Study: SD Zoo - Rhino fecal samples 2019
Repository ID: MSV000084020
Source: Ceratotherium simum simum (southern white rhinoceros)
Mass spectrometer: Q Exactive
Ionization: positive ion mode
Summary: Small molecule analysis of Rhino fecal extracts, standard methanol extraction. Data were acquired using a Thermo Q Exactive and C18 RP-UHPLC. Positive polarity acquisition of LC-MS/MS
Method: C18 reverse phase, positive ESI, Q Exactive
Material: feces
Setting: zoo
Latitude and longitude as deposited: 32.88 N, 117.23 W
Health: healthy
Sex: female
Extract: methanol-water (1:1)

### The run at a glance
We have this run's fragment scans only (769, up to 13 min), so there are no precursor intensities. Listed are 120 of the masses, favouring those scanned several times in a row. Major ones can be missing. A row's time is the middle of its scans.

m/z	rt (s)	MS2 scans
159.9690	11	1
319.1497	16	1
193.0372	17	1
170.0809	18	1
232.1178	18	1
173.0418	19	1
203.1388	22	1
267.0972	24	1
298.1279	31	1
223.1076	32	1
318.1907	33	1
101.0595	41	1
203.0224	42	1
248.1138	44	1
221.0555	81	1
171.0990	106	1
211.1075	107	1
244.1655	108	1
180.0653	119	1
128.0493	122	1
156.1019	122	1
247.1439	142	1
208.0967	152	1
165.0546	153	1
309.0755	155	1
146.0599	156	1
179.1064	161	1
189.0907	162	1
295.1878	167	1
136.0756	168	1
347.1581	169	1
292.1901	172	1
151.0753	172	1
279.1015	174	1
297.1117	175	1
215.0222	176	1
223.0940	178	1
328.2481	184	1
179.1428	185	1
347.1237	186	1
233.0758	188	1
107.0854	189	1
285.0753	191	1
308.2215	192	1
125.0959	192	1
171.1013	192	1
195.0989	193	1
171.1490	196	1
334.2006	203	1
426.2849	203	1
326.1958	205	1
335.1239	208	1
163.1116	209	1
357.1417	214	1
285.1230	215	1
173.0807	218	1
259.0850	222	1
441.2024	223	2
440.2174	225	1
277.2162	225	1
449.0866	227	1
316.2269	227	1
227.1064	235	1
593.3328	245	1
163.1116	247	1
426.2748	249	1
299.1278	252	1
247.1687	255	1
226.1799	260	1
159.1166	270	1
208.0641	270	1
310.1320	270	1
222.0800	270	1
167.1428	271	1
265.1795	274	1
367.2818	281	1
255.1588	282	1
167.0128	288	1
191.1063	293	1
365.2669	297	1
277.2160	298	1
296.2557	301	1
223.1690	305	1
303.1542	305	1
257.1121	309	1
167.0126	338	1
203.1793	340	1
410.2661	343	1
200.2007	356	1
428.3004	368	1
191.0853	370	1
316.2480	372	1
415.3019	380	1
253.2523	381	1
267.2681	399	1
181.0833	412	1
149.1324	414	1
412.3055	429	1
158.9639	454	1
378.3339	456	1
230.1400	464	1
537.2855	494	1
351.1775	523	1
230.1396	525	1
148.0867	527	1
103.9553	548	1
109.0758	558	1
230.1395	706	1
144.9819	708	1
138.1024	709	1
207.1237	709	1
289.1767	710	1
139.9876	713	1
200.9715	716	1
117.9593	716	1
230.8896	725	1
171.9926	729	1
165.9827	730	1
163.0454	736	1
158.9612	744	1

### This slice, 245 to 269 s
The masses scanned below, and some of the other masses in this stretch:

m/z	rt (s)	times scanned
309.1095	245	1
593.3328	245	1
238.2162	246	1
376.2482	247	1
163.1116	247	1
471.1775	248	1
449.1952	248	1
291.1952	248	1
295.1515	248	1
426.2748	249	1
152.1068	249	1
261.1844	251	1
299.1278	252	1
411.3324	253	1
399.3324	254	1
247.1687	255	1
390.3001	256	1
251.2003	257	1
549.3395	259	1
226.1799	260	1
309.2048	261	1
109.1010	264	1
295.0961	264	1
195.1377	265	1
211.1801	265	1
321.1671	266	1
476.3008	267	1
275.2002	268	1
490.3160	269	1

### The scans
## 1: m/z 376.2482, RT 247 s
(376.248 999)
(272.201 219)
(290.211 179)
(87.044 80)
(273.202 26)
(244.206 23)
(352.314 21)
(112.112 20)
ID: Best ion formula, uncertain: C22H34NO4+.
Peak assignments:
  376.248 C22H34NO4+ (precursor)
  290.211 C18H28NO2+ loss of C4H6O2
  272.201 C18H26NO+
  244.206 C17H26N+
  112.112 C7H14N+
  87.044 C4H7O2+

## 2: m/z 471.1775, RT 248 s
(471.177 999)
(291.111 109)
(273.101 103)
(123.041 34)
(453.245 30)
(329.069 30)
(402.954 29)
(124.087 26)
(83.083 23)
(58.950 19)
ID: Ion formula C27H28NaO6+; adduct and structure open. Another ion of the same compound would help confirm this.

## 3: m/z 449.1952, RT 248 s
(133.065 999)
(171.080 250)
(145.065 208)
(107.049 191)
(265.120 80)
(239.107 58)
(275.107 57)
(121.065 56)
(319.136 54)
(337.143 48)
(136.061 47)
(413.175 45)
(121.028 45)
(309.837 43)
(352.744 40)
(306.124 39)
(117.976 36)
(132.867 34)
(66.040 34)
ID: C27H29O6+; most likely C27H28O6 as [M+H]+. No structure assigned.
Peak assignments:
  413.175 C27H25O4+ loss of 2 H2O
  337.143 C21H21O4+
  275.107 C19H15O2+
  239.107 C16H15O2+
  171.080 C12H11O+
  145.065 C10H9O+
  133.065 C9H9O+
  121.065 C8H9O+
  121.028 C7H5O2+
  107.049 C7H7O+

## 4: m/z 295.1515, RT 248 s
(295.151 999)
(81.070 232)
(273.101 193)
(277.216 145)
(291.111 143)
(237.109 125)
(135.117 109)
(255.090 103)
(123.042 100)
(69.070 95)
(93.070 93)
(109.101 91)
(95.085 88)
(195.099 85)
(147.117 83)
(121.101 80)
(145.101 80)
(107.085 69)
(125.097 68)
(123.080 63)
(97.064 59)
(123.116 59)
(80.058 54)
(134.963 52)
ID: C14H24NaO5+; most likely C14H24O5 as [M+Na]+. No structure assigned.
Peak assignments:
  295.151 C14H24NaO5+ (precursor)
  237.109 C11H18NaO4+ loss of C3H6O
  195.099 C9H16NaO3+
  147.117 C11H15+
  145.101 C11H13+
  135.117 C10H15+
  125.097 C8H13O+
  123.116 C9H15+
  123.080 C8H11O+
  123.042 C5H8NaO2+
  121.101 C9H13+
  109.101 C8H13+
  107.085 C8H11+
  97.064 C6H9O+
  95.085 C7H11+
  93.070 C7H9+
  81.070 C6H9+
  69.070 C5H9+

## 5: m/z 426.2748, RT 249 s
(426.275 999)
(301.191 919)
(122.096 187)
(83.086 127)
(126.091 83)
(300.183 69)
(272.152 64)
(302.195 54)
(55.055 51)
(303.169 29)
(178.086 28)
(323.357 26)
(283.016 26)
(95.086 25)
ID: Best ion formula, uncertain: C25H36N3O3+.
Peak assignments:
  426.275 C25H36N3O3+ (precursor)
  301.191 C18H25N2O2+
  126.091 C7H12NO+
  122.096 C8H12N+
  83.086 C6H11+
  55.055 C4H7+

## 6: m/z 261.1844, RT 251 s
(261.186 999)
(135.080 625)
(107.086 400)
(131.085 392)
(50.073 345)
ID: C17H25O2+; most likely C17H24O2 as [M+H]+. No structure assigned.
Peak assignments:
  261.186 C17H25O2+ (precursor)
  135.080 C9H11O+
  131.085 C10H11+
  107.086 C8H11+
Structure candidates for C17H24O2 [M+H]+, most likely first:
  7% octa-1,3-dienyl 2-ethylidenehepta-4,6-dienoate, C=CC=CCC(=CC)C(=O)OC=CC=CCCCC
  3% octa-1,3-dienyl nona-2,4,6-trienoate, CCC=CC=CC=CC(=O)OC=CC=CCCCC
  90% none of these

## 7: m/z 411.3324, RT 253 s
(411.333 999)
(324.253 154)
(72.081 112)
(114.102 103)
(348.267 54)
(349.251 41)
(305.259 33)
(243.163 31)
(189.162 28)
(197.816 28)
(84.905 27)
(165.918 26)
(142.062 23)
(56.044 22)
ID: Ion formula C22H43N4O3+; adduct and structure open. A better scan would help confirm this.
Peak assignments:
  411.333 C22H43N4O3+ (precursor)
  324.253 C19H34NO3+ loss of C3H9N3
  305.259 C19H33N2O+
  114.102 C5H12N3+
  72.081 C4H10N+

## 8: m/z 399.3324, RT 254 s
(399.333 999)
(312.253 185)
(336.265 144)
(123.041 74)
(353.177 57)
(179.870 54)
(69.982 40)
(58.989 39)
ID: Ion formula C21H43N4O3+; adduct and structure open. A better scan would help confirm this.

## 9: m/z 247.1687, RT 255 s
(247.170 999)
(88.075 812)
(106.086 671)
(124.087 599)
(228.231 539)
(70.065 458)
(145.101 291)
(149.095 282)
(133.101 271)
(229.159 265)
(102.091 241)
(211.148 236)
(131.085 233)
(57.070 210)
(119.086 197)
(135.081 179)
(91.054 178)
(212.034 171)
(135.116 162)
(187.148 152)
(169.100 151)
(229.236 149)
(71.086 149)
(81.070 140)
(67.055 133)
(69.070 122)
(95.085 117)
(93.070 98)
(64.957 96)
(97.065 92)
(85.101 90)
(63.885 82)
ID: The ion at 124.087 would be the monomer if this is a proton-bound dimer. Precursor loses H2O to 229.159, 2 H2O to 211.148, C2H4O2 to 187.148. By mass alone: 145.101 C11H13+, 135.116 C10H15+, 135.081 C9H11O+, 133.101 C10H13+, 131.085 C10H11+, 119.086 C9H11+, 97.065 C6H9O+, 95.085 C7H11+, 93.070 C7H9+, 91.054 C7H7+, 85.101 C6H13+, 81.070 C6H9+, 71.086 C5H11+, 70.065 C4H8N+, 69.070 C5H9+, 67.055 C5H7+, 57.070 C4H9+.

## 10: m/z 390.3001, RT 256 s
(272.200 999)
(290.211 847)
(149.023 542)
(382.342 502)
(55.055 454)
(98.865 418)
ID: Best ion formula, uncertain: C24H40NO3+.
Peak assignments:
  290.211 C18H28NO2+
  272.200 C18H26NO+
  149.023 C8H5O3+
  55.055 C4H7+

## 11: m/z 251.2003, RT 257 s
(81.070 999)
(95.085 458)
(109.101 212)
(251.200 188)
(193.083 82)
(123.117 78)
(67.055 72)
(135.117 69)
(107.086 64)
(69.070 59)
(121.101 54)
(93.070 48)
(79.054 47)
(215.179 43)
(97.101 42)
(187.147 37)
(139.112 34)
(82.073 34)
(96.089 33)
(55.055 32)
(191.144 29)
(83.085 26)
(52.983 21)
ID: C16H27O2+; most likely C16H26O2 as [M+H]+. No structure assigned.
Peak assignments:
  251.200 C16H27O2+ (precursor)
  215.179 C16H23+ loss of 2 H2O
  135.117 C10H15+
  123.117 C9H15+
  121.101 C9H13+
  109.101 C8H13+
  107.086 C8H11+
  97.101 C7H13+
  95.085 C7H11+
  93.070 C7H9+
  81.070 C6H9+
  79.054 C6H7+
  69.070 C5H9+
  67.055 C5H7+

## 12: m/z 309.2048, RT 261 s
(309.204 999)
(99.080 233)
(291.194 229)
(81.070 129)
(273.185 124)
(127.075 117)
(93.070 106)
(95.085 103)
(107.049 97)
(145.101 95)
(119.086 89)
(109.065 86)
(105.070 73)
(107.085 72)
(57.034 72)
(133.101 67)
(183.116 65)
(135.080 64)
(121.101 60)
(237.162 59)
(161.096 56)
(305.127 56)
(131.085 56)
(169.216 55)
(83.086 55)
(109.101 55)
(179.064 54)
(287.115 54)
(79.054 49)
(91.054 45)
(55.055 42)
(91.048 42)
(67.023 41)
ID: Precursor loses H2O to 291.194, 2 H2O to 273.185. Tentative formulas, best first: C18H29O4+, score 0.69. If C18H29O4+: peaks explained: 291.194 C18H27O3+, 273.185 C18H25O2+, 161.096 C11H13O+, 145.101 C11H13+, 135.080 C9H11O+, 133.101 C10H13+, 131.085 C10H11+, 127.075 C7H11O2+, 121.101 C9H13+, 119.086 C9H11+, 109.101 C8H13+, 109.065 C7H9O+, 107.085 C8H11+, 107.049 C7H7O+, 105.070 C8H9+, 99.080 C6H11O+, 95.085 C7H11+, 93.070 C7H9+, 91.054 C7H7+, 83.086 C6H11+, 81.070 C6H9+, 79.054 C6H7+, 57.034 C3H5O+, 55.055 C4H7+. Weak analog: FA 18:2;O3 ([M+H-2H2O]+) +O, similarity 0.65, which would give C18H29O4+.

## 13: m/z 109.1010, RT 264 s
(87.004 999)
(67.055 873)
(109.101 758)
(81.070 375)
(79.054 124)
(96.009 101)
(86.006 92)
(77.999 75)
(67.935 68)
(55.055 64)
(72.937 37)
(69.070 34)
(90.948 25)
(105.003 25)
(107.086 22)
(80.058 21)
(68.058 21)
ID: Ion formula C8H13+; adduct and structure open.
Peak assignments:
  109.101 C8H13+ (precursor)
  81.070 C6H9+ loss of C2H4
  79.054 C6H7+ loss of C2H6
  67.055 C5H7+ loss of C3H6
  55.055 C4H7+ loss of C4H6
Structure candidates for C8H14O [M+H-H2O]+, most likely first:
  5% bicyclo[4.2.0]octan-1-ol, OC12CCCCC1CC2
  95% none of these

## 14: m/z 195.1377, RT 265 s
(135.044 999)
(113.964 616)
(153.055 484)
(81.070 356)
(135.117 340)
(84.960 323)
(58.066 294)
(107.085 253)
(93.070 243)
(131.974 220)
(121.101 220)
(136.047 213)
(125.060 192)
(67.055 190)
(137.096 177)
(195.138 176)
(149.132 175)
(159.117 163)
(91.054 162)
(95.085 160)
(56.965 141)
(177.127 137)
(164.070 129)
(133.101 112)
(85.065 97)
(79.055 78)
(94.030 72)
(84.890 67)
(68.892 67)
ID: C12H19O2+; most likely C12H18O2 as [M+H]+. No structure assigned.

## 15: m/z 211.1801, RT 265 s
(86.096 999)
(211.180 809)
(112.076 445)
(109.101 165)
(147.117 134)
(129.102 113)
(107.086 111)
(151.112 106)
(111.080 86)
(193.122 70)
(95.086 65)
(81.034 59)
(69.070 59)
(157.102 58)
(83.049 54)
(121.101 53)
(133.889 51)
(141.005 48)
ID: [M+H]+ of C12H22N2O; best candidate, uncertain: N-cyclohexylpiperidine-1-carboxamide, O=C(NC1CCCCC1)N1CCCCC1.
Peak assignments:
  211.180 C12H23N2O+ (precursor)
  151.112 C10H15O+ loss of C2H8N2
  147.117 C11H15+
  129.102 C6H13N2O+ loss of C6H10
  121.101 C9H13+ loss of C3H10N2O
  112.076 C6H10NO+ loss of C6H13N
  111.080 C7H11O+
  109.101 C8H13+
  107.086 C8H11+
  95.086 C7H11+
  86.096 C5H12N+
  83.049 C5H7O+
  81.034 C5H5O+
  69.070 C5H9+
Structure candidates for C12H22N2O [M+H]+, most likely first:
  69% N-cyclohexylpiperidine-1-carboxamide, O=C(NC1CCCCC1)N1CCCCC1
  31% none of these

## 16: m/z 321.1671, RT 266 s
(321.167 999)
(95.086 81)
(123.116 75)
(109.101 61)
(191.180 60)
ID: Best ion formula, uncertain: C16H26NaO5+. A better scan would help confirm this.
Peak assignments:
  321.167 C16H26NaO5+ (precursor)
  191.180 C14H23+
  123.116 C9H15+
  109.101 C8H13+
  95.086 C7H11+
Structure candidates for C16H26O5 [M+Na]+, most likely first:
  30% Artemether, COC1OC2OC3(C)CCC4C(C)CCC(C1C)C24OO3
  70% none of these

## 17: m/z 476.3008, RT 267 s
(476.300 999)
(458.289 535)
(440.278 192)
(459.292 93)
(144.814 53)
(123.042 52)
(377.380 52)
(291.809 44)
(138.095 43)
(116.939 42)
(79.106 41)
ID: Best ion formula, uncertain: C27H42NO6+. A better scan would help confirm this.
Peak assignments:
  476.300 C27H42NO6+ (precursor)
  458.289 C27H40NO5+ loss of H2O

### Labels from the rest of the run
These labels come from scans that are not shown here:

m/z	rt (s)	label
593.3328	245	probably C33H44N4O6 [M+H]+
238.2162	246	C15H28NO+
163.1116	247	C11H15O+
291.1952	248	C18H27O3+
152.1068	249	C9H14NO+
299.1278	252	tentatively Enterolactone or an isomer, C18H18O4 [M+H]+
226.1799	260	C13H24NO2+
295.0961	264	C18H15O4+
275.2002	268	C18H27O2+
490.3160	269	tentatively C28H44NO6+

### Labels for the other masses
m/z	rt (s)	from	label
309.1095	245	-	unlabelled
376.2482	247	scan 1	tentatively C22H34NO4+
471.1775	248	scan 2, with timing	probably [M+Na]+ of the molecule that gives 449.1952 (C27H28O6)
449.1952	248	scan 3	probably C27H28O6 [M+H]+
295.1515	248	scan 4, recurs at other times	probably C14H24O5 [M+Na]+ (perhaps background, or a peak's tail)
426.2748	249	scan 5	tentatively C25H36N3O3+
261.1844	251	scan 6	probably C17H24O2 [M+H]+
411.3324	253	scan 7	probably C22H43N4O3+
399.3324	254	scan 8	probably C21H43N4O3+
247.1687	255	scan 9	unlabelled
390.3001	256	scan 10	tentatively C24H40NO3+
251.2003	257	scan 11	probably C16H26O2 [M+H]+
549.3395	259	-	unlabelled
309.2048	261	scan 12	unlabelled
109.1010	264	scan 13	C8H13+
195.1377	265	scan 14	probably C12H18O2 [M+H]+
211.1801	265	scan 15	tentatively N-cyclohexylpiperidine-1-carboxamide, C12H22N2O [M+H]+, usually a lab contaminant
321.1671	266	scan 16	tentatively C16H26NaO5+
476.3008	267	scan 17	tentatively C27H42NO6+

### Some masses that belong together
- At 248 s, 2 masses probably come from one molecule, C27H28O6: 449.1952 [M+H]+ and 471.1775 [M+Na]+.